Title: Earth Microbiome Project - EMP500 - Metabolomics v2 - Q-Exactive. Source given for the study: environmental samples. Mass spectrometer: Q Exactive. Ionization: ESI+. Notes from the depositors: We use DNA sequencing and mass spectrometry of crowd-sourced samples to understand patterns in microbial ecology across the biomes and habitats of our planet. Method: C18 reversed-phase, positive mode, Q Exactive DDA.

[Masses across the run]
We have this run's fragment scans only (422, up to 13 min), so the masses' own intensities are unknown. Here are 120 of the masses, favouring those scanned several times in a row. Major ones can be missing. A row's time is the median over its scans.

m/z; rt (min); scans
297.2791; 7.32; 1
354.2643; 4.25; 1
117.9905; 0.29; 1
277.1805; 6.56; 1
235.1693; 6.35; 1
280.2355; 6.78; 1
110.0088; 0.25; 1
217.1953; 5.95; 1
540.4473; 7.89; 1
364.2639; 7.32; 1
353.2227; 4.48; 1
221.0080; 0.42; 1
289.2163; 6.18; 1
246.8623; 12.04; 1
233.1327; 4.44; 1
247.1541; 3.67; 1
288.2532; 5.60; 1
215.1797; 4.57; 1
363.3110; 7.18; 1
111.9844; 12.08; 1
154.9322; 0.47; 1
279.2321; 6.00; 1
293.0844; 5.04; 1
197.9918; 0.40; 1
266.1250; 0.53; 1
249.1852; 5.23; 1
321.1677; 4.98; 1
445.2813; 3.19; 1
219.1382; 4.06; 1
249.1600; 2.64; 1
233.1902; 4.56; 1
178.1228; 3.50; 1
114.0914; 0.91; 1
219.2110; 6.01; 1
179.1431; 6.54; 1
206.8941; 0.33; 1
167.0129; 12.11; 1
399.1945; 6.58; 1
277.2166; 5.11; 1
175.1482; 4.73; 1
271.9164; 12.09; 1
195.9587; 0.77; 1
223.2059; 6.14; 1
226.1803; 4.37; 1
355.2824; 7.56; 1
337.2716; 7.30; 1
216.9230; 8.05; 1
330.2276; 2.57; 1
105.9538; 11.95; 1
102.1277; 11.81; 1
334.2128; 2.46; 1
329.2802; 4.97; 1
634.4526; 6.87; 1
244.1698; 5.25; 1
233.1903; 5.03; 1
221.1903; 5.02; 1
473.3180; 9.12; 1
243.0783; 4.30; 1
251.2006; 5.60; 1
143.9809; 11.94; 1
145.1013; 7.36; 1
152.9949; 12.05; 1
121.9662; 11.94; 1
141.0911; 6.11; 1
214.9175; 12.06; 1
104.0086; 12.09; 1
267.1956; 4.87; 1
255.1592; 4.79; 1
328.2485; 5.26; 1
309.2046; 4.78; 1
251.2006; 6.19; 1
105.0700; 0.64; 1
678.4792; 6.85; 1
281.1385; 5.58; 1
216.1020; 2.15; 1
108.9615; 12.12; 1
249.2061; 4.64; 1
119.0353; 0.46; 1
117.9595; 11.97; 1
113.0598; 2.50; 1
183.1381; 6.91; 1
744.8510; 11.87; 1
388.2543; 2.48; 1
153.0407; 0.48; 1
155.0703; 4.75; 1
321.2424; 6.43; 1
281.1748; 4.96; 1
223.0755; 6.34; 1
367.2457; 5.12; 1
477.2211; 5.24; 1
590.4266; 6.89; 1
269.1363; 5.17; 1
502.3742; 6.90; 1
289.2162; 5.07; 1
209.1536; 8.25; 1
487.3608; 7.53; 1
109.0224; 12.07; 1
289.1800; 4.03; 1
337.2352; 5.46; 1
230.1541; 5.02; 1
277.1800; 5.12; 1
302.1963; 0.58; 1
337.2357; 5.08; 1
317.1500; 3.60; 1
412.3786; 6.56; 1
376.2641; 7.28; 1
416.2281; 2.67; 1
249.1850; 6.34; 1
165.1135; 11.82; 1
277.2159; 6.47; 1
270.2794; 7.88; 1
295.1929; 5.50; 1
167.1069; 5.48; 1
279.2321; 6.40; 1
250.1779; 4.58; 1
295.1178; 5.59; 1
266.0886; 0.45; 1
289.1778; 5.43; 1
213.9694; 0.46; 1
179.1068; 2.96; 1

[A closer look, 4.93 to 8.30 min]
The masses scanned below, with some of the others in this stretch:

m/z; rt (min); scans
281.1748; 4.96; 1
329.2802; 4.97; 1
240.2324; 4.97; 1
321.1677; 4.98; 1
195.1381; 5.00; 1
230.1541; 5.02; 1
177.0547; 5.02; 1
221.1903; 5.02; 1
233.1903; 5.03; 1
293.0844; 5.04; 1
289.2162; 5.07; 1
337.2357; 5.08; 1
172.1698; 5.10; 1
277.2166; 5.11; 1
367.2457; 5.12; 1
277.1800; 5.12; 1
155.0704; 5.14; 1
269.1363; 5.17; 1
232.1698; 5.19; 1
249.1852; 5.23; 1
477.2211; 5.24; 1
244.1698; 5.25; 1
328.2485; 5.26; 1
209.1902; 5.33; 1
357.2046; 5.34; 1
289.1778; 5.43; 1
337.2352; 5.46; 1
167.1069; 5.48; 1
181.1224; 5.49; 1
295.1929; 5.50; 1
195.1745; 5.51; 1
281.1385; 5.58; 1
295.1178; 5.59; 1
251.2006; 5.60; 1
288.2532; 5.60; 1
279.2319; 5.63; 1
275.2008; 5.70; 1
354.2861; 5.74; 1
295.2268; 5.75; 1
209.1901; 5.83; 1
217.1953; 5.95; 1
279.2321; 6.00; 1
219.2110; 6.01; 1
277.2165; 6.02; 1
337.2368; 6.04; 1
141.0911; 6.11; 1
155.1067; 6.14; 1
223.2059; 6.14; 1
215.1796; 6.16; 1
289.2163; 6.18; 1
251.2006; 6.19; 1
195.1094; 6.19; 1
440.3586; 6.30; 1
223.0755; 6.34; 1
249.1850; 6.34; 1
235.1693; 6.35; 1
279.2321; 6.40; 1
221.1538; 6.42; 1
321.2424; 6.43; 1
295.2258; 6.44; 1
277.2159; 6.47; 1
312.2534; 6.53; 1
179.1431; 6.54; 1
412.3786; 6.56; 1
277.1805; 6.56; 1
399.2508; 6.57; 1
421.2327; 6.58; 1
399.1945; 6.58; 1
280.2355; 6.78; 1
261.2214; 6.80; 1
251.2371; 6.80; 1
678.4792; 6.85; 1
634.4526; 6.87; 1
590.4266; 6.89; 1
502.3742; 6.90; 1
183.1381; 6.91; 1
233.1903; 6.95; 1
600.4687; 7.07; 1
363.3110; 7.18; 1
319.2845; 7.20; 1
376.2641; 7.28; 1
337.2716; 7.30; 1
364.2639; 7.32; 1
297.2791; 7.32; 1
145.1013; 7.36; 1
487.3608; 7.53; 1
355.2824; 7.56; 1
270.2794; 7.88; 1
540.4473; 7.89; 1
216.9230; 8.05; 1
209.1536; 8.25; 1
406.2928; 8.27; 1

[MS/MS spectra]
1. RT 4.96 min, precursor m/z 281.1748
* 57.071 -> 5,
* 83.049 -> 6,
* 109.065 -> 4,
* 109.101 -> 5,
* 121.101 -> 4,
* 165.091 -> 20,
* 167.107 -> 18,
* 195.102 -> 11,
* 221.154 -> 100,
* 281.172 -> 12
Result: Ion C16H25O4+, likely [M+H]+ of C16H24O4; structure open. Confidence 0.81.
Peak formulas, by exact mass: 281.172 C16H25O4+ (precursor) | 221.154 C14H21O2+ (C2H4O2 lost) | 195.102 C11H15O3+ (C5H10O lost) | 167.107 C10H15O2+ (C6H10O2 lost) | 165.091 C10H13O2+ (C6H12O2 lost) | 121.101 C9H13+ (C7H12O4 lost) | 109.101 C8H13+ (C8H12O4 lost) | 109.065 C7H9O+ (C9H16O3 lost) | 83.049 C5H7O+ (C11H18O3 lost) | 57.071 C4H9+

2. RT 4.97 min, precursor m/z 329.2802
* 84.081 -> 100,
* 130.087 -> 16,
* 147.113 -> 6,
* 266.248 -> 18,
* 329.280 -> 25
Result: [M+H]+ of Lauroyl Lysine (C18H36N2O3); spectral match. CCCCCCCCCCCC(=O)NCCCCC(N)C(=O)O The spectrum does not place double bonds or branches. (Organic acids and derivatives > Carboxylic acids and derivatives).
Peak formulas, by exact mass: 329.280 C18H37N2O3+ (precursor) | 266.248 C17H32NO+ (CH5NO2 lost) | 147.113 C6H15N2O2+ (C12H22O lost) | 130.087 C6H12NO2+ (C12H25NO lost) | 84.081 C5H10N+

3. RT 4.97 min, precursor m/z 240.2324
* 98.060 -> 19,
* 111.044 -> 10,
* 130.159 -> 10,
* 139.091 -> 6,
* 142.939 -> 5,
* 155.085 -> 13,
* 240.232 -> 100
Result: Ion formula probably C15H30NO+. A better scan would help confirm this.

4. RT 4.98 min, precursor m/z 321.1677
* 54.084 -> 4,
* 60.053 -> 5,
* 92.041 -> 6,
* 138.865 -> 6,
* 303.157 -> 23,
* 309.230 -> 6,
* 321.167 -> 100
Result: Ion formula probably C16H26NaO5+. A better scan would help confirm this.

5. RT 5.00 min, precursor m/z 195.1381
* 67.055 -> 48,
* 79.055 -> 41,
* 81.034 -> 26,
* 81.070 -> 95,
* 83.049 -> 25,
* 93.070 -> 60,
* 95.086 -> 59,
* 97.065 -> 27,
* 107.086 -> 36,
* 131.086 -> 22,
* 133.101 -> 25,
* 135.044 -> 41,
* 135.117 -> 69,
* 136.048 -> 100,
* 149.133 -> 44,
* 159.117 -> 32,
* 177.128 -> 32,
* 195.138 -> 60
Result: Composition C12H19O2+; not identified further. Confidence 1.00.
Peak formulas, by exact mass: 195.138 C12H19O2+ (precursor) | 177.128 C12H17O+ (H2O lost) | 159.117 C12H15+ (2 H2O lost) | 149.133 C11H17+ (CH2O2 lost) | 135.117 C10H15+ (C2H4O2 lost) | 133.101 C10H13+ (C2H6O2 lost) | 131.086 C10H11+ | 107.086 C8H11+ (C4H8O2 lost) | 97.065 C6H9O+ (C6H10O lost) | 95.086 C7H11+ (C5H8O2 lost) | 93.070 C7H9+ (C5H10O2 lost) | 83.049 C5H7O+ (C7H12O lost) | 81.070 C6H9+ (C6H10O2 lost) | 81.034 C5H5O+ (C7H14O lost) | 79.055 C6H7+ (C6H12O2 lost) | 67.055 C5H7+ (C7H12O2 lost)

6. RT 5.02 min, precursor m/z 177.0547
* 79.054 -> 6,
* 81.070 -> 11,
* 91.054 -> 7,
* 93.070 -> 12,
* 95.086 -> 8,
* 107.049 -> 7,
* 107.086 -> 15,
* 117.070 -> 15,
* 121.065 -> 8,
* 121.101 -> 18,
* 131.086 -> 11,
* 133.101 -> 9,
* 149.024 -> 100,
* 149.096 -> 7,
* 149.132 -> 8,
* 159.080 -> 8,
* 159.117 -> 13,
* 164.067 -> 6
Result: Composition C10H9O3+; not identified further. Confidence 0.96.
Peak formulas, by exact mass: 149.024 C8H5O3+ (C2H4 lost) | 121.065 C8H9O+ (C2O2 lost) | 107.049 C7H7O+ (C3H2O2 lost) | 93.070 C7H9+ (C3O3 lost) | 91.054 C7H7+ (C3H2O3 lost) | 79.054 C6H7+ (C4H2O3 lost)
Candidates for C10H10O4 [M+H-H2O]+, with the chance of each: 0.18 Monoethyl phthalate, CCOC(=O)c1ccccc1C(=O)O | 0.82 something else

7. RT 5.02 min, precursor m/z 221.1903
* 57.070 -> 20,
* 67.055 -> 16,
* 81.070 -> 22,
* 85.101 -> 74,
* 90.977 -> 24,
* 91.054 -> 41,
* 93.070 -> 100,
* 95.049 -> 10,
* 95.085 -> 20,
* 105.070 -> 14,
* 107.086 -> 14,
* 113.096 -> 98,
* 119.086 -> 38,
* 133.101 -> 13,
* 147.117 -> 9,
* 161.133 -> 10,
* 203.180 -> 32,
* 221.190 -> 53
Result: Composition C15H25O+; not identified further. Confidence 1.00.
Peak formulas, by exact mass: 221.190 C15H25O+ (precursor) | 203.180 C15H23+ (H2O lost) | 161.133 C12H17+ (C3H8O lost) | 147.117 C11H15+ (C4H10O lost) | 133.101 C10H13+ (C5H12O lost) | 119.086 C9H11+ (C6H14O lost) | 113.096 C7H13O+ (C8H12 lost) | 107.086 C8H11+ (C7H14O lost) | 105.070 C8H9+ (C7H16O lost) | 95.085 C7H11+ (C8H14O lost) | 95.049 C6H7O+ (C9H18 lost) | 93.070 C7H9+ (C8H16O lost) | 91.054 C7H7+ (C8H18O lost) | 85.101 C6H13+ (C9H12O lost) | 81.070 C6H9+ (C9H16O lost) | 67.055 C5H7+ (C10H18O lost) | 57.070 C4H9+ (C11H16O lost)

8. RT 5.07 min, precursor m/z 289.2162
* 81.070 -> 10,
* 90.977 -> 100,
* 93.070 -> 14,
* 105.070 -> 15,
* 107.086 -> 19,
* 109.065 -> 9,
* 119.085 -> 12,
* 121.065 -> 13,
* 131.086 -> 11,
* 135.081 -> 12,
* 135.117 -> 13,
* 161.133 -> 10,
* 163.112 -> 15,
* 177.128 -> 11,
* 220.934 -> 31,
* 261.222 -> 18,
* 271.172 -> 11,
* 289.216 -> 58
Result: Composition C19H29O2+; not identified further. A better scan would help confirm this. Confidence 0.95.
Peak formulas, by exact mass: 289.216 C19H29O2+ (precursor) | 261.222 C18H29O+ (CO lost) | 177.128 C12H17O+ (C7H12O lost) | 163.112 C11H15O+ (C8H14O lost) | 161.133 C12H17+ (C7H12O2 lost) | 135.117 C10H15+ (C9H14O2 lost) | 135.081 C9H11O+ (C10H18O lost) | 131.086 C10H11+ (C9H18O2 lost) | 121.065 C8H9O+ (C11H20O lost) | 119.085 C9H11+ (C10H18O2 lost) | 109.065 C7H9O+ (C12H20O lost) | 107.086 C8H11+ (C11H18O2 lost) | 105.070 C8H9+ (C11H20O2 lost) | 93.070 C7H9+ (C12H20O2 lost) | 81.070 C6H9+

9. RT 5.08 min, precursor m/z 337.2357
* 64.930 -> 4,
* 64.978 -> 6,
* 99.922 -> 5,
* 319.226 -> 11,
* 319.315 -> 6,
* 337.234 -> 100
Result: Ion formula probably C18H34NaO4+. A better scan would help confirm this.

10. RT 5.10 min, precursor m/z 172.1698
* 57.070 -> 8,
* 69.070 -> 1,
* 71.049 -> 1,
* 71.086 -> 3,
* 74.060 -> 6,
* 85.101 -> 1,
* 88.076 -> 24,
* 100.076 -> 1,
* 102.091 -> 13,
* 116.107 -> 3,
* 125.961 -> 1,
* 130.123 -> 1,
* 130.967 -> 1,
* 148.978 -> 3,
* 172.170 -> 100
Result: Ion C10H22NO+, likely [M+H]+ of C10H21NO; structure open. Confidence 1.00. Likely class: Fatty Acyls.
Peak formulas, by exact mass: 172.170 C10H22NO+ (precursor) | 130.123 C7H16NO+ (C3H6 lost) | 116.107 C6H14NO+ (C4H8 lost) | 102.091 C5H12NO+ (C5H10 lost) | 100.076 C5H10NO+ (C5H12 lost) | 88.076 C4H10NO+ (C6H12 lost) | 85.101 C6H13+ (C4H9NO lost) | 74.060 C3H8NO+ (C7H14 lost) | 71.086 C5H11+ (C5H11NO lost) | 71.049 C4H7O+ (C6H15N lost) | 69.070 C5H9+ (C5H13NO lost) | 57.070 C4H9+ (C6H13NO lost)
Candidates for C10H21NO [M+H]+, with the chance of each: 0.49 Decanamide, CCCCCCCCCC(N)=O | 0.51 something else

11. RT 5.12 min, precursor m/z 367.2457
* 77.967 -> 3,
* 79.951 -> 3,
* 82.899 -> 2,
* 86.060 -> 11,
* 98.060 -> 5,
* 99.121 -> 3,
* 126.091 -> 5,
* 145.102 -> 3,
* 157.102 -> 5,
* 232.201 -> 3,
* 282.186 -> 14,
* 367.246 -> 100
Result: Composition C19H36NaO5+; not identified further. Another ion of the same compound would help confirm this.

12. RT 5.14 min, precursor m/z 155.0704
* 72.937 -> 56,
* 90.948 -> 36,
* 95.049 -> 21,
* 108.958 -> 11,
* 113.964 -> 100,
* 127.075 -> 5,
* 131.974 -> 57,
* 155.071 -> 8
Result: Composition C8H11O3+; not identified further. Much of the strong signal is not assigned to this ion.

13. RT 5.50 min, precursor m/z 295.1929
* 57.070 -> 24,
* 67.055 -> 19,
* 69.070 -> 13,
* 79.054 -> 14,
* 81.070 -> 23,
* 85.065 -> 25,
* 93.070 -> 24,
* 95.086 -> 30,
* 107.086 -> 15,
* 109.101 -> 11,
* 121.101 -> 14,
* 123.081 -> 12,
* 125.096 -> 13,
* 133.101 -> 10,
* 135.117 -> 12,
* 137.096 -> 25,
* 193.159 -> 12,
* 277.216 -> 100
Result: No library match. Formula: undetermined. Fragments with one fitting formula: 135.117 C10H15+, 133.101 C10H13+, 121.101 C9H13+, 109.101 C8H13+, 107.086 C8H11+, 95.086 C7H11+, 93.070 C7H9+, 85.065 C5H9O+, 81.070 C6H9+, 79.054 C6H7+, 69.070 C5H9+, 67.055 C5H7+.

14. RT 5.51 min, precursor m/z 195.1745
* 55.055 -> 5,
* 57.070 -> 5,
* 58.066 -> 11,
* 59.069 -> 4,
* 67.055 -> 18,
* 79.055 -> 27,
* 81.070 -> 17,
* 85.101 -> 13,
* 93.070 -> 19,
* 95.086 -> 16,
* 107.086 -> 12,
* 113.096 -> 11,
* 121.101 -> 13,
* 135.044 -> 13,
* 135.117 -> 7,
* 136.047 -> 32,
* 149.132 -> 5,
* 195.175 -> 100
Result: Composition C13H23O+; not identified further. Confidence 0.99.
Peak formulas, by exact mass: 195.175 C13H23O+ (precursor) | 149.132 C11H17+ (C2H6O lost) | 135.117 C10H15+ (C3H8O lost) | 121.101 C9H13+ (C4H10O lost) | 113.096 C7H13O+ (C6H10 lost) | 107.086 C8H11+ (C5H12O lost) | 95.086 C7H11+ (C6H12O lost) | 93.070 C7H9+ (C6H14O lost) | 85.101 C6H13+ (C7H10O lost) | 81.070 C6H9+ (C7H14O lost) | 79.055 C6H7+ (C7H16O lost) | 67.055 C5H7+ (C8H16O lost) | 57.070 C4H9+ (C9H14O lost) | 55.055 C4H7+ (C9H16O lost)

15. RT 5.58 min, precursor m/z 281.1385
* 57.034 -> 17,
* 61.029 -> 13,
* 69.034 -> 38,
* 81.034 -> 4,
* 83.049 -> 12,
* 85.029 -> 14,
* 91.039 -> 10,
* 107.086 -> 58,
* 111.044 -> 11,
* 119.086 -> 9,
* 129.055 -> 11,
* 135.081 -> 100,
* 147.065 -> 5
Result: Composition C15H21O5+; not identified further. Confidence 1.00.
Peak formulas, by exact mass: 147.065 C6H11O4+ (C9H10O lost) | 135.081 C9H11O+ (C6H10O4 lost) | 129.055 C6H9O3+ (C9H12O2 lost) | 119.086 C9H11+ (C6H10O5 lost) | 111.044 C6H7O2+ (C9H14O3 lost) | 107.086 C8H11+ (C7H10O5 lost) | 91.039 C3H7O3+ (C12H14O2 lost) | 85.029 C4H5O2+ (C11H16O3 lost) | 83.049 C5H7O+ (C10H14O4 lost) | 81.034 C5H5O+ | 69.034 C4H5O+ | 61.029 C2H5O2+ | 57.034 C3H5O+
Candidates for C15H22O6 [M+H-H2O]+, with the chance of each: 0.27 Cc1ccc(C2OC(CO)C(O)C(C(O)CO)O2)cc1C | 0.09 Cc1ccc(C2OCC(O)C(C(O)C(O)CO)O2)cc1C | 0.07 Cc1ccc(C2OCC(O)C(C(O)C(O)CO)O2)c(C)c1 | 0.57 something else

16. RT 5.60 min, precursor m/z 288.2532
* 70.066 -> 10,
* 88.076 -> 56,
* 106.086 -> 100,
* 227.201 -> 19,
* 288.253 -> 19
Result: Lauryl diethanolamide, CCCCCCCCCCCC(=O)N(CCO)CCO or a close isomer (C16H33NO3, [M+H]+). Confidence 0.98. Likely class: Fatty Acyls.
Peak formulas, by exact mass: 288.253 C16H34NO3+ (precursor) | 227.201 C14H27O2+ (C2H7NO lost) | 106.086 C4H12NO2+ (C12H22O lost) | 88.076 C4H10NO+ | 70.066 C4H8N+
Candidates for C16H33NO3 [M+H]+, with the chance of each: 0.16 Lauryl diethanolamide, CCCCCCCCCCCC(=O)N(CCO)CCO | 0.84 something else

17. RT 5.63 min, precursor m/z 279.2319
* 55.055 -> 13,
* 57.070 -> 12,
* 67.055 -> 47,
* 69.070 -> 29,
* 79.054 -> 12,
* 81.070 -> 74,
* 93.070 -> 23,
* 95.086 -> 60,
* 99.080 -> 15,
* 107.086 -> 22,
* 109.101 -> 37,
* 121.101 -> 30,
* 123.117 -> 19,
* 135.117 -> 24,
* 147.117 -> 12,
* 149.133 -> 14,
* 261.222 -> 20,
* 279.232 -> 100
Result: Composition C18H31O2+; not identified further. Confidence 1.00. Likely class: Fatty Acyls.
Peak formulas, by exact mass: 279.232 C18H31O2+ (precursor) | 261.222 C18H29O+ (H2O lost) | 149.133 C11H17+ (C7H14O2 lost) | 147.117 C11H15+ (C7H16O2 lost) | 135.117 C10H15+ (C8H16O2 lost) | 123.117 C9H15+ (C9H16O2 lost) | 121.101 C9H13+ (C9H18O2 lost) | 109.101 C8H13+ (C10H18O2 lost) | 107.086 C8H11+ (C10H20O2 lost) | 99.080 C6H11O+ (C12H20O lost) | 95.086 C7H11+ (C11H20O2 lost) | 93.070 C7H9+ (C11H22O2 lost) | 81.070 C6H9+ (C12H22O2 lost) | 79.054 C6H7+ | 69.070 C5H9+ | 67.055 C5H7+ | 57.070 C4H9+ | 55.055 C4H7+

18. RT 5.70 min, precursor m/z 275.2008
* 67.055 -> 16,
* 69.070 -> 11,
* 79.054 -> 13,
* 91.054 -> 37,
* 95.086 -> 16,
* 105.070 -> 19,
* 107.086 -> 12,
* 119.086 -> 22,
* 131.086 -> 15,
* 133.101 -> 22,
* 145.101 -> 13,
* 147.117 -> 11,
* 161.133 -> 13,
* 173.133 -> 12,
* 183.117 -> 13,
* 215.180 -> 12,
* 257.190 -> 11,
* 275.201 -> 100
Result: Composition C18H27O2+; not identified further. Confidence 1.00. Likely class: Fatty Acyls.
Peak formulas, by exact mass: 275.201 C18H27O2+ (precursor) | 257.190 C18H25O+ (H2O lost) | 215.180 C16H23+ (C2H4O2 lost) | 173.133 C13H17+ (C5H10O2 lost) | 161.133 C12H17+ (C6H10O2 lost) | 147.117 C11H15+ (C7H12O2 lost) | 145.101 C11H13+ (C7H14O2 lost) | 133.101 C10H13+ (C8H14O2 lost) | 131.086 C10H11+ (C8H16O2 lost) | 119.086 C9H11+ (C9H16O2 lost) | 107.086 C8H11+ (C10H16O2 lost) | 105.070 C8H9+ (C10H18O2 lost) | 95.086 C7H11+ (C11H16O2 lost) | 91.054 C7H7+ (C11H20O2 lost) | 79.054 C6H7+ (C12H20O2 lost) | 69.070 C5H9+ | 67.055 C5H7+

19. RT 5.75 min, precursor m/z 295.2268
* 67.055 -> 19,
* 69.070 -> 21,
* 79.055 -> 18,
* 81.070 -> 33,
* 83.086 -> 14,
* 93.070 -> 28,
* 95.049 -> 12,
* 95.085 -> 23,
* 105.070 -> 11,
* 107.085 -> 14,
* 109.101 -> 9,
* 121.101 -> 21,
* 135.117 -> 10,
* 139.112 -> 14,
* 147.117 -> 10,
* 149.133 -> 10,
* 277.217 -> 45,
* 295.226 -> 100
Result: Composition C18H31O3+; not identified further. Confidence 1.00.
Peak formulas, by exact mass: 295.226 C18H31O3+ (precursor) | 277.217 C18H29O2+ (H2O lost) | 149.133 C11H17+ (C7H14O3 lost) | 147.117 C11H15+ (C7H16O3 lost) | 139.112 C9H15O+ (C9H16O2 lost) | 135.117 C10H15+ (C8H16O3 lost) | 121.101 C9H13+ (C9H18O3 lost) | 109.101 C8H13+ (C10H18O3 lost) | 107.085 C8H11+ (C10H20O3 lost) | 105.070 C8H9+ (C10H22O3 lost) | 95.085 C7H11+ | 95.049 C6H7O+ | 93.070 C7H9+ | 83.086 C6H11+ | 81.070 C6H9+ | 79.055 C6H7+ | 69.070 C5H9+ | 67.055 C5H7+

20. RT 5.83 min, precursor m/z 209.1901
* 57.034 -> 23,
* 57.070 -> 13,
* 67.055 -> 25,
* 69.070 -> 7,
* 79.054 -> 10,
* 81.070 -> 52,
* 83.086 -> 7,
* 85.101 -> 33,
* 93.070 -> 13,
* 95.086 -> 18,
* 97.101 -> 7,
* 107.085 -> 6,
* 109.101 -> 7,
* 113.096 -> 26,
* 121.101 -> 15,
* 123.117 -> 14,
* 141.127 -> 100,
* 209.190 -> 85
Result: Composition C14H25O+; not identified further. Confidence 1.00.
Peak formulas, by exact mass: 209.190 C14H25O+ (precursor) | 141.127 C9H17O+ (C5H8 lost) | 123.117 C9H15+ (C5H10O lost) | 121.101 C9H13+ (C5H12O lost) | 113.096 C7H13O+ (C7H12 lost) | 109.101 C8H13+ (C6H12O lost) | 107.085 C8H11+ (C6H14O lost) | 97.101 C7H13+ (C7H12O lost) | 95.086 C7H11+ (C7H14O lost) | 93.070 C7H9+ (C7H16O lost) | 85.101 C6H13+ (C8H12O lost) | 83.086 C6H11+ (C8H14O lost) | 81.070 C6H9+ (C8H16O lost) | 79.054 C6H7+ (C8H18O lost) | 69.070 C5H9+ (C9H16O lost) | 67.055 C5H7+ (C9H18O lost) | 57.070 C4H9+ (C10H16O lost) | 57.034 C3H5O+ (C11H20 lost)

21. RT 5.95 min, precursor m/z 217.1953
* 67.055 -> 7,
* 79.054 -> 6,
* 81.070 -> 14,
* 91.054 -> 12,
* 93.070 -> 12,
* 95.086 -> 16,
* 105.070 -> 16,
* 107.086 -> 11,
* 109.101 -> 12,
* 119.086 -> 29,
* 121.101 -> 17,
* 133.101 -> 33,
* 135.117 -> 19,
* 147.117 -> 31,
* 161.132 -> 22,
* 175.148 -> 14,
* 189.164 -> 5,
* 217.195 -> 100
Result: Composition C16H25+; not identified further. Confidence 1.00.
Peak formulas, by exact mass: 217.195 C16H25+ (precursor) | 189.164 C14H21+ (C2H4 lost) | 175.148 C13H19+ (C3H6 lost) | 161.132 C12H17+ (C4H8 lost) | 147.117 C11H15+ (C5H10 lost) | 135.117 C10H15+ (C6H10 lost) | 133.101 C10H13+ (C6H12 lost) | 121.101 C9H13+ (C7H12 lost) | 119.086 C9H11+ (C7H14 lost) | 109.101 C8H13+ (C8H12 lost) | 107.086 C8H11+ (C8H14 lost) | 105.070 C8H9+ (C8H16 lost) | 95.086 C7H11+ (C9H14 lost) | 93.070 C7H9+ (C9H16 lost) | 91.054 C7H7+ (C9H18 lost) | 81.070 C6H9+ (C10H16 lost) | 79.054 C6H7+ (C10H18 lost) | 67.055 C5H7+ (C11H18 lost)

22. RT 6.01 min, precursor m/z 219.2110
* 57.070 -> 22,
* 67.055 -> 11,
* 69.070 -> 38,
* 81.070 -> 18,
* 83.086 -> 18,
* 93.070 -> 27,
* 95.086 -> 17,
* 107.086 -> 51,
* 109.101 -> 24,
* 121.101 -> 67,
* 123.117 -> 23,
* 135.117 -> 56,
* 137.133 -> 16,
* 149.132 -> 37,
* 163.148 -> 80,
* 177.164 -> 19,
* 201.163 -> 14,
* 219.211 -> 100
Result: Composition C16H27+; not identified further. Confidence 1.00.
Peak formulas, by exact mass: 219.211 C16H27+ (precursor) | 177.164 C13H21+ (C3H6 lost) | 163.148 C12H19+ (C4H8 lost) | 149.132 C11H17+ (C5H10 lost) | 137.133 C10H17+ (C6H10 lost) | 135.117 C10H15+ (C6H12 lost) | 123.117 C9H15+ (C7H12 lost) | 121.101 C9H13+ (C7H14 lost) | 109.101 C8H13+ (C8H14 lost) | 107.086 C8H11+ (C8H16 lost) | 95.086 C7H11+ (C9H16 lost) | 93.070 C7H9+ (C9H18 lost) | 83.086 C6H11+ (C10H16 lost) | 81.070 C6H9+ (C10H18 lost) | 69.070 C5H9+ (C11H18 lost) | 67.055 C5H7+ (C11H20 lost) | 57.070 C4H9+ (C12H18 lost)

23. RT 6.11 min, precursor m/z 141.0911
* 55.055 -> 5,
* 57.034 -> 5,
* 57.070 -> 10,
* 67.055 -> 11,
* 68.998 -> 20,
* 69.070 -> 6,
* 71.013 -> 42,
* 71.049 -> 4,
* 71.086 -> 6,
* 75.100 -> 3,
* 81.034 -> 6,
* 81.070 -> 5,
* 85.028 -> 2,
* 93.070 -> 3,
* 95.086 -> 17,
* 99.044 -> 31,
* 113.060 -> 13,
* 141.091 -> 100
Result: Composition C8H13O2+; not identified further. Confidence 1.00.
Peak formulas, by exact mass: 141.091 C8H13O2+ (precursor) | 113.060 C6H9O2+ (C2H4 lost) | 99.044 C5H7O2+ (C3H6 lost) | 95.086 C7H11+ (CH2O2 lost) | 93.070 C7H9+ (CH4O2 lost) | 85.028 C4H5O2+ (C4H8 lost) | 81.070 C6H9+ (C2H4O2 lost) | 81.034 C5H5O+ (C3H8O lost) | 71.086 C5H11+ (C3H2O2 lost) | 71.049 C4H7O+ (C4H6O lost) | 71.013 C3H3O2+ (C5H10 lost) | 69.070 C5H9+ (C3H4O2 lost) | 68.998 C3HO2+ (C5H12 lost) | 67.055 C5H7+ (C3H6O2 lost) | 57.070 C4H9+ (C4H4O2 lost) | 57.034 C3H5O+ (C5H8O lost) | 55.055 C4H7+ (C4H6O2 lost)

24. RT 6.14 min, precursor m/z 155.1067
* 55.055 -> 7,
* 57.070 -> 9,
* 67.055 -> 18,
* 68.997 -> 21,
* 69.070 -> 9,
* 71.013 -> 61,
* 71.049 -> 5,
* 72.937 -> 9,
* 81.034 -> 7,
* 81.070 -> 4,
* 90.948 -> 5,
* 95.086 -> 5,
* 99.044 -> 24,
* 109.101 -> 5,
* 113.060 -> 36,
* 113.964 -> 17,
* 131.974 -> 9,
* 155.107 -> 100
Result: Ion C9H15O2+, likely [M+H]+ of C9H14O2; structure open. Confidence 0.94.
Peak formulas, by exact mass: 155.107 C9H15O2+ (precursor) | 113.060 C6H9O2+ (C3H6 lost) | 109.101 C8H13+ (CH2O2 lost) | 99.044 C5H7O2+ (C4H8 lost) | 95.086 C7H11+ (C2H4O2 lost) | 81.070 C6H9+ (C3H6O2 lost) | 81.034 C5H5O+ (C4H10O lost) | 71.049 C4H7O+ (C5H8O lost) | 71.013 C3H3O2+ (C6H12 lost) | 69.070 C5H9+ (C4H6O2 lost) | 68.997 C3HO2+ (C6H14 lost) | 67.055 C5H7+ (C4H8O2 lost) | 57.070 C4H9+ (C5H6O2 lost) | 55.055 C4H7+ (C5H8O2 lost)

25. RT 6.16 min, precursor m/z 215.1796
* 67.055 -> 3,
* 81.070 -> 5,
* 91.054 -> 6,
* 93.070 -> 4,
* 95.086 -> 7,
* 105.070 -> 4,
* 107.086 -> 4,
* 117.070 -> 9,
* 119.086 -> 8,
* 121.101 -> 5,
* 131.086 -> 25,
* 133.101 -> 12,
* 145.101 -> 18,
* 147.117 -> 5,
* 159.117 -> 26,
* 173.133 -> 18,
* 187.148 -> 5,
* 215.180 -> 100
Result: Composition C16H23+; not identified further. Confidence 1.00.
Peak formulas, by exact mass: 215.180 C16H23+ (precursor) | 187.148 C14H19+ (C2H4 lost) | 173.133 C13H17+ (C3H6 lost) | 159.117 C12H15+ (C4H8 lost) | 147.117 C11H15+ (C5H8 lost) | 145.101 C11H13+ (C5H10 lost) | 133.101 C10H13+ (C6H10 lost) | 131.086 C10H11+ (C6H12 lost) | 121.101 C9H13+ (C7H10 lost) | 119.086 C9H11+ (C7H12 lost) | 117.070 C9H9+ (C7H14 lost) | 107.086 C8H11+ (C8H12 lost) | 105.070 C8H9+ (C8H14 lost) | 95.086 C7H11+ (C9H12 lost) | 93.070 C7H9+ (C9H14 lost) | 91.054 C7H7+ (C9H16 lost) | 81.070 C6H9+ (C10H14 lost) | 67.055 C5H7+ (C11H16 lost)

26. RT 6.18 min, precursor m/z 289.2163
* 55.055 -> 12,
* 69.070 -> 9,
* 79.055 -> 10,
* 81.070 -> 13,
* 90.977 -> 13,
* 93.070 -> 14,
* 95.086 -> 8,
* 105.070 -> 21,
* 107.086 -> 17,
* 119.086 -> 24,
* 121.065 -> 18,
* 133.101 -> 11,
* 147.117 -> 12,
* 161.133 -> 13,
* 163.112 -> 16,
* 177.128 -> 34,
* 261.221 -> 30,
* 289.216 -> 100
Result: Composition C19H29O2+; not identified further. Confidence 1.00.
Peak formulas, by exact mass: 289.216 C19H29O2+ (precursor) | 261.221 C18H29O+ (CO lost) | 177.128 C12H17O+ (C7H12O lost) | 163.112 C11H15O+ (C8H14O lost) | 161.133 C12H17+ (C7H12O2 lost) | 147.117 C11H15+ (C8H14O2 lost) | 133.101 C10H13+ (C9H16O2 lost) | 121.065 C8H9O+ (C11H20O lost) | 119.086 C9H11+ (C10H18O2 lost) | 107.086 C8H11+ (C11H18O2 lost) | 105.070 C8H9+ (C11H20O2 lost) | 95.086 C7H11+ (C12H18O2 lost) | 93.070 C7H9+ (C12H20O2 lost) | 81.070 C6H9+ | 79.055 C6H7+ | 69.070 C5H9+ | 55.055 C4H7+

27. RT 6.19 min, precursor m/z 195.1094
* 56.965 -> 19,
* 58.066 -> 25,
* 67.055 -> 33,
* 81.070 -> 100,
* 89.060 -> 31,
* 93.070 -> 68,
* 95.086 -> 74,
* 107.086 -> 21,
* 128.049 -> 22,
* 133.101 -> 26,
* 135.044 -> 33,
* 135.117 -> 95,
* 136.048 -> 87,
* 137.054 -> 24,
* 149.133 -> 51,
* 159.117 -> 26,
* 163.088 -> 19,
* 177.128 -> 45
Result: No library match. Formula: undetermined. Fragments with one fitting formula: 149.133 C11H17+, 135.117 C10H15+, 133.101 C10H13+, 95.086 C7H11+, 89.060 C4H9O2+, 81.070 C6H9+, 67.055 C5H7+. Commonly read as 89.060 (polyethylene glycol unit), though other structures fit.

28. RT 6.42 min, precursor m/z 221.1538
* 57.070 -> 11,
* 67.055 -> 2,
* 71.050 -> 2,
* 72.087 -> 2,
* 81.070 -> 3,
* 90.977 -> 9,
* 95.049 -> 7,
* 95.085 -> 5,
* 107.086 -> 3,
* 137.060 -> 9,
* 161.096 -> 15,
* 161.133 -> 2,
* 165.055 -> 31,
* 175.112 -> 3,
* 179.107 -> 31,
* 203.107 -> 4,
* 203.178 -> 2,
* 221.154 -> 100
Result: Ion C14H21O2+, likely [M+H]+ of C14H20O2; structure open. Confidence 0.72.
Peak formulas, by exact mass: 221.154 C14H21O2+ (precursor) | 179.107 C11H15O2+ (C3H6 lost) | 175.112 C12H15O+ (C2H6O lost) | 161.133 C12H17+ (C2H4O2 lost) | 161.096 C11H13O+ (C3H8O lost) | 137.060 C8H9O2+ (C6H12 lost) | 107.086 C8H11+ (C6H10O2 lost) | 95.085 C7H11+ (C7H10O2 lost) | 95.049 C6H7O+ (C8H14O lost) | 81.070 C6H9+ (C8H12O2 lost) | 71.050 C4H7O+ (C10H14O lost) | 67.055 C5H7+ (C9H14O2 lost) | 57.070 C4H9+ (C10H12O2 lost)

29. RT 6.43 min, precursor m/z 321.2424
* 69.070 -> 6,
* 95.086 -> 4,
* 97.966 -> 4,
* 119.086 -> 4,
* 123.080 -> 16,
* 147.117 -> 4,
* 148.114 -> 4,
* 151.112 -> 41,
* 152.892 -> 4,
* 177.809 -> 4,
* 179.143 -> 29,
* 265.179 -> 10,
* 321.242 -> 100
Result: Composition C20H33O3+; not identified further. Confidence 0.99.
Peak formulas, by exact mass: 321.242 C20H33O3+ (precursor) | 179.143 C12H19O+ (C8H14O2 lost) | 151.112 C10H15O+ (C10H18O2 lost) | 147.117 C11H15+ (C9H18O3 lost) | 123.080 C8H11O+ (C12H22O2 lost) | 119.086 C9H11+ | 95.086 C7H11+ | 69.070 C5H9+

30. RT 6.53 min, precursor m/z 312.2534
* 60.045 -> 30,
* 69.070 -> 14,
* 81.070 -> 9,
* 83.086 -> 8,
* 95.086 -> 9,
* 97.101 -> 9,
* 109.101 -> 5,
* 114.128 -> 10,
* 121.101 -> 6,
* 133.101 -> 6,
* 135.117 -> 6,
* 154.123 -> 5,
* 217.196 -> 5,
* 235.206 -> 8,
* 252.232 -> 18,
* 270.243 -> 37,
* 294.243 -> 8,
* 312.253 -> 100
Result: Composition C18H34NO3+; not identified further. Confidence 0.99.
Peak formulas, by exact mass: 312.253 C18H34NO3+ (precursor) | 294.243 C18H32NO2+ (H2O lost) | 270.243 C16H32NO2+ (C2H2O lost) | 252.232 C16H30NO+ (C2H4O2 lost) | 235.206 C16H27O+ (C2H7NO2 lost) | 217.196 C16H25+ | 154.123 C9H16NO+ (C9H18O2 lost) | 135.117 C10H15+ (C8H19NO3 lost) | 133.101 C10H13+ | 121.101 C9H13+ (C9H21NO3 lost) | 114.128 C7H16N+ (C11H18O3 lost) | 109.101 C8H13+ | 97.101 C7H13+ | 95.086 C7H11+ | 83.086 C6H11+ | 81.070 C6H9+ | 69.070 C5H9+ | 60.045 C2H6NO+

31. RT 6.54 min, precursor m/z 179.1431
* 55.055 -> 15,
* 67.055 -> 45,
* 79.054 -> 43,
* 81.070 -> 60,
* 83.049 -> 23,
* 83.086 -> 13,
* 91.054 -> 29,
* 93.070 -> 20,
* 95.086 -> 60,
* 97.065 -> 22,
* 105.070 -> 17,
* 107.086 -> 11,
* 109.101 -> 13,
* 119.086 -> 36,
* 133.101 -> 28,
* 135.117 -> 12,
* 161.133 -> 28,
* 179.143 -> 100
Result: Composition C12H19O+; not identified further. Confidence 0.99.
Peak formulas, by exact mass: 179.143 C12H19O+ (precursor) | 161.133 C12H17+ (H2O lost) | 135.117 C10H15+ (C2H4O lost) | 133.101 C10H13+ (C2H6O lost) | 119.086 C9H11+ (C3H8O lost) | 109.101 C8H13+ (C4H6O lost) | 107.086 C8H11+ (C4H8O lost) | 105.070 C8H9+ (C4H10O lost) | 97.065 C6H9O+ (C6H10 lost) | 95.086 C7H11+ (C5H8O lost) | 93.070 C7H9+ (C5H10O lost) | 91.054 C7H7+ (C5H12O lost) | 83.086 C6H11+ (C6H8O lost) | 83.049 C5H7O+ (C7H12 lost) | 81.070 C6H9+ (C6H10O lost) | 79.054 C6H7+ (C6H12O lost) | 67.055 C5H7+ (C7H12O lost) | 55.055 C4H7+ (C8H12O lost)

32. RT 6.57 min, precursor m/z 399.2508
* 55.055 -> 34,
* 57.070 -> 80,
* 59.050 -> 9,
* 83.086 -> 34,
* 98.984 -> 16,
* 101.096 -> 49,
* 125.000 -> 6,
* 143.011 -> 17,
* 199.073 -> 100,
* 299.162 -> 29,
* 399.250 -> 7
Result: Tri(butoxyethyl)phosphate, CCCCOCCOP(=O)(OCCOCCCC)OCCOCCCC; C18H39O7P, [M+H]+. No standard was run. Confidence 0.97. Likely class: Organic phosphoric acids and derivatives.
Peak formulas, by exact mass: 399.250 C18H40O7P+ (precursor) | 299.162 C12H28O6P+ (piece *OP(=O)(OCCOCCCC)OCCOCCCC) | 199.073 C6H16O5P+ | 143.011 C2H8O5P+ | 125.000 C2H6O4P+ | 101.096 C6H13O+ (piece *CCOCCCC) | 98.984 H4O4P+ | 83.086 C6H11+ | 59.050 C3H7O+ | 57.070 C4H9+ (piece *CCCC) | 55.055 C4H7+
Candidates for C18H39O7P [M+H]+, with the chance of each: 0.97 Tri(butoxyethyl)phosphate, CCCCOCCOP(=O)(OCCOCCCC)OCCOCCCC | 0.03 something else

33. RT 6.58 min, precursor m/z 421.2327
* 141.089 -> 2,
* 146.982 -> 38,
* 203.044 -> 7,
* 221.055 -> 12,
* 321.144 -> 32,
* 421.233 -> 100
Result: Appears at about the same time as scan 32, and the two masses fit one molecule, C18H39O7P, as [M+H]+ there and [M+Na]+ here. So this ion is probably C18H39NaO7P+.
Peak formulas, by exact mass: 421.233 C18H39NaO7P+ (precursor) | 321.144 C12H27NaO6P+ (C6H12O lost) | 221.055 C6H15NaO5P+ | 203.044 C6H13NaO4P+ | 146.982 C2H5NaO4P+ | 141.089 C6H14NaO2+
Candidates for C18H39O7P [M+Na]+, with the chance of each: 0.17 Tri(butoxyethyl)phosphate, CCCCOCCOP(=O)(OCCOCCCC)OCCOCCCC | 0.83 something else

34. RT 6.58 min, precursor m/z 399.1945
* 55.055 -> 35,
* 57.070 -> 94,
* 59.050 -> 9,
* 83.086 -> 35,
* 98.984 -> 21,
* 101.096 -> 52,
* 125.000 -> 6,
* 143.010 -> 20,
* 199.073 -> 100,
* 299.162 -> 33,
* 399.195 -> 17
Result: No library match. Formula: undetermined. Fragments with one fitting formula: 101.096 C6H13O+, 83.086 C6H11+, 59.050 C3H7O+.

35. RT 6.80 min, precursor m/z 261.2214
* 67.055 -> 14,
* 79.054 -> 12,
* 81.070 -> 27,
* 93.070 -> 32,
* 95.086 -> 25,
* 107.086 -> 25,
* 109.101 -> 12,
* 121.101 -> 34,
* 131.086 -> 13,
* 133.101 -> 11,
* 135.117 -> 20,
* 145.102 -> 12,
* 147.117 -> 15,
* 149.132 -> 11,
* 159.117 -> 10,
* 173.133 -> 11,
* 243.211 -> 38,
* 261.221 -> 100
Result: Composition C18H29O+; not identified further. Confidence 1.00.
Peak formulas, by exact mass: 261.221 C18H29O+ (precursor) | 243.211 C18H27+ (H2O lost) | 173.133 C13H17+ (C5H12O lost) | 159.117 C12H15+ (C6H14O lost) | 149.132 C11H17+ (C7H12O lost) | 147.117 C11H15+ (C7H14O lost) | 145.102 C11H13+ (C7H16O lost) | 135.117 C10H15+ (C8H14O lost) | 133.101 C10H13+ (C8H16O lost) | 131.086 C10H11+ (C8H18O lost) | 121.101 C9H13+ (C9H16O lost) | 109.101 C8H13+ (C10H16O lost) | 107.086 C8H11+ (C10H18O lost) | 95.086 C7H11+ (C11H18O lost) | 93.070 C7H9+ (C11H20O lost) | 81.070 C6H9+ (C12H20O lost) | 79.054 C6H7+ (C12H22O lost) | 67.055 C5H7+ (C13H22O lost)

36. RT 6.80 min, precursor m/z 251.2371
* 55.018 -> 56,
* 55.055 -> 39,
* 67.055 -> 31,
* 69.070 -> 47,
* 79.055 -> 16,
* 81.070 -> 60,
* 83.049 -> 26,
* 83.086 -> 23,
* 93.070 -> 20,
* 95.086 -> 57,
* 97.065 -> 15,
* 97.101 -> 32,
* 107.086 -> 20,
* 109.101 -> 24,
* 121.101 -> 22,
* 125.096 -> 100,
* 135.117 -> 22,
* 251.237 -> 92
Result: Composition C17H31O+; not identified further. Confidence 1.00.
Peak formulas, by exact mass: 251.237 C17H31O+ (precursor) | 135.117 C10H15+ (C7H16O lost) | 125.096 C8H13O+ (C9H18 lost) | 121.101 C9H13+ (C8H18O lost) | 109.101 C8H13+ (C9H18O lost) | 107.086 C8H11+ (C9H20O lost) | 97.101 C7H13+ (C10H18O lost) | 97.065 C6H9O+ (C11H22 lost) | 95.086 C7H11+ (C10H20O lost) | 93.070 C7H9+ (C10H22O lost) | 83.086 C6H11+ (C11H20O lost) | 83.049 C5H7O+ (C12H24 lost) | 81.070 C6H9+ (C11H22O lost) | 79.055 C6H7+ (C11H24O lost) | 69.070 C5H9+ (C12H22O lost) | 67.055 C5H7+ (C12H24O lost) | 55.055 C4H7+ (C13H24O lost) | 55.018 C3H3O+ (C14H28 lost)

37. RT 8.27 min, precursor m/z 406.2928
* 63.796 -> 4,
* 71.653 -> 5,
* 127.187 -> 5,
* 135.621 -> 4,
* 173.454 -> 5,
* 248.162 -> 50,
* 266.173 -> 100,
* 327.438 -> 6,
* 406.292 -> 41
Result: Ion formula probably C22H41NNaO4+. Confidence 0.65.
Peak formulas, by exact mass: 406.292 C22H41NNaO4+ (precursor) | 266.173 C13H25NNaO3+ (C9H16O lost) | 248.162 C13H23NNaO2+ (C9H18O2 lost)

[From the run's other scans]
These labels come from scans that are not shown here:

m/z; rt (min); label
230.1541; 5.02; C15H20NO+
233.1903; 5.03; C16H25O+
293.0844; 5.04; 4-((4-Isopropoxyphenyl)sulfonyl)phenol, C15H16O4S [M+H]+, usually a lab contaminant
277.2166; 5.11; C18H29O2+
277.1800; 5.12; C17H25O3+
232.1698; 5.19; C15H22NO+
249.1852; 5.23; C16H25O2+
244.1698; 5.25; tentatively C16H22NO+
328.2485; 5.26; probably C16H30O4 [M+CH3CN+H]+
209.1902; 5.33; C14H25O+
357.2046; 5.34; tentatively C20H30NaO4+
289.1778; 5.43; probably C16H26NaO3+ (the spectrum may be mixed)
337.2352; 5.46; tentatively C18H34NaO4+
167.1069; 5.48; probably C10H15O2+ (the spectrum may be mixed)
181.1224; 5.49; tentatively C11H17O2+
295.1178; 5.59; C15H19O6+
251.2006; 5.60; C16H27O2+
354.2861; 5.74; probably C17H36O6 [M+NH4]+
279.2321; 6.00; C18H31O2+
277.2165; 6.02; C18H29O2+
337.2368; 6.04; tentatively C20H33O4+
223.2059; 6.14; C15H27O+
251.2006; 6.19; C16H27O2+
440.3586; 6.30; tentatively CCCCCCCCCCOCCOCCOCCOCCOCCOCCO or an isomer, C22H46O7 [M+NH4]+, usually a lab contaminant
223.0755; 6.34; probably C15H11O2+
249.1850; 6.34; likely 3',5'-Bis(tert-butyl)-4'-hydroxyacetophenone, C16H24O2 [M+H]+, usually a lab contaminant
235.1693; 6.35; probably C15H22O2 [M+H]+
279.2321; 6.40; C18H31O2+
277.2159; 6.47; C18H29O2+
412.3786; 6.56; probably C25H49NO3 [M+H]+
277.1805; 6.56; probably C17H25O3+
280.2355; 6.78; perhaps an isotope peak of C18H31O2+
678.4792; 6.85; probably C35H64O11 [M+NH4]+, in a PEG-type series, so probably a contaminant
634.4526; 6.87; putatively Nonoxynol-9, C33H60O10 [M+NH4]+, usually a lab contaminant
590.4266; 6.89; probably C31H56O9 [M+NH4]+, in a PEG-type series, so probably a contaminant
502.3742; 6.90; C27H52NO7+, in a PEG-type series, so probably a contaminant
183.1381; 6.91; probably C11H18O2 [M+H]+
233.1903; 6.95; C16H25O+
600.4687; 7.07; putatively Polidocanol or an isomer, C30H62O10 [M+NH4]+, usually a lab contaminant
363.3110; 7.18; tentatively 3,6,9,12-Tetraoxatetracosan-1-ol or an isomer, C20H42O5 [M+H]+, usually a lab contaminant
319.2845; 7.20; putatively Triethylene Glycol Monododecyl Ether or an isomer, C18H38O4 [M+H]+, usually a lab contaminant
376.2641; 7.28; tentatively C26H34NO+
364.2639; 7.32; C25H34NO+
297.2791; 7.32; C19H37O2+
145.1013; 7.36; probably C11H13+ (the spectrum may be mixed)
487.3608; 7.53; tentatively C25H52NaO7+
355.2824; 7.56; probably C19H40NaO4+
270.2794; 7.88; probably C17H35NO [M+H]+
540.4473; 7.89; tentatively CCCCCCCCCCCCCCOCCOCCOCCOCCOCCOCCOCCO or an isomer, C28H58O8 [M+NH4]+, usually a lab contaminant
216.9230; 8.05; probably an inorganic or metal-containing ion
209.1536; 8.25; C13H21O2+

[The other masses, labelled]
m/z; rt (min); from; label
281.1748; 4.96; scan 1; probably C16H24O4 [M+H]+
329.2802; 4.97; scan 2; putatively Lauroyl Lysine or an isomer, C18H36N2O3 [M+H]+
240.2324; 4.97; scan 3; tentatively C15H30NO+
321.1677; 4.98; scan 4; tentatively C16H26NaO5+
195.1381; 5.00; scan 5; C12H19O2+
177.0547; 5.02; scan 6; C10H9O3+
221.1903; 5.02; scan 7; C15H25O+
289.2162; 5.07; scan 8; probably C19H29O2+
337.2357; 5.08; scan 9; tentatively C18H34NaO4+
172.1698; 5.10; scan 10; probably C10H21NO [M+H]+
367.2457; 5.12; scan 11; probably C19H36NaO5+
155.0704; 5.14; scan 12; probably C8H11O3+ (the spectrum may be mixed)
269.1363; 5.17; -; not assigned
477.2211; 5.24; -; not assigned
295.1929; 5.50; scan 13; not assigned
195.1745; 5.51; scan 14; C13H23O+
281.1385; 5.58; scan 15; C15H21O5+
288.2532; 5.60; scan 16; Lauryl diethanolamide or an isomer, C16H33NO3 [M+H]+, usually a lab contaminant
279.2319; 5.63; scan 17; C18H31O2+
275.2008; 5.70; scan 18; C18H27O2+
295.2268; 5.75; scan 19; C18H31O3+
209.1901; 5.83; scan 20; C14H25O+
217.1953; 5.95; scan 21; C16H25+
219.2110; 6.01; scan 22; C16H27+
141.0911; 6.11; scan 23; C8H13O2+
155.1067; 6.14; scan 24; probably C9H14O2 [M+H]+
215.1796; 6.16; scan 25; C16H23+
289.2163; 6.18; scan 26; C19H29O2+
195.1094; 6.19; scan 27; not assigned
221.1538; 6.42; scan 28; probably C14H20O2 [M+H]+
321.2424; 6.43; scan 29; C20H33O3+
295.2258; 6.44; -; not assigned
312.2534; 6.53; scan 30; C18H34NO3+
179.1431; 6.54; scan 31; C12H19O+
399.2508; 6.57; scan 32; Tri(butoxyethyl)phosphate, C18H39O7P [M+H]+, usually a lab contaminant
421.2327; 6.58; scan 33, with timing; probably [M+Na]+ of the molecule that gives 399.2508 (Tri(butoxyethyl)phosphate), usually a lab contaminant
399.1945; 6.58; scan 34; not assigned
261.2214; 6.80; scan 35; C18H29O+
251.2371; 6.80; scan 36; C17H31O+
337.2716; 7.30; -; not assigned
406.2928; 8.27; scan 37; tentatively C22H41NNaO4+

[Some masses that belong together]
- At 6.57 min, 2 masses probably come from one molecule, Tri(butoxyethyl)phosphate (C18H39O7P), usually a lab contaminant: 399.2508 [M+H]+ and 421.2327 [M+Na]+.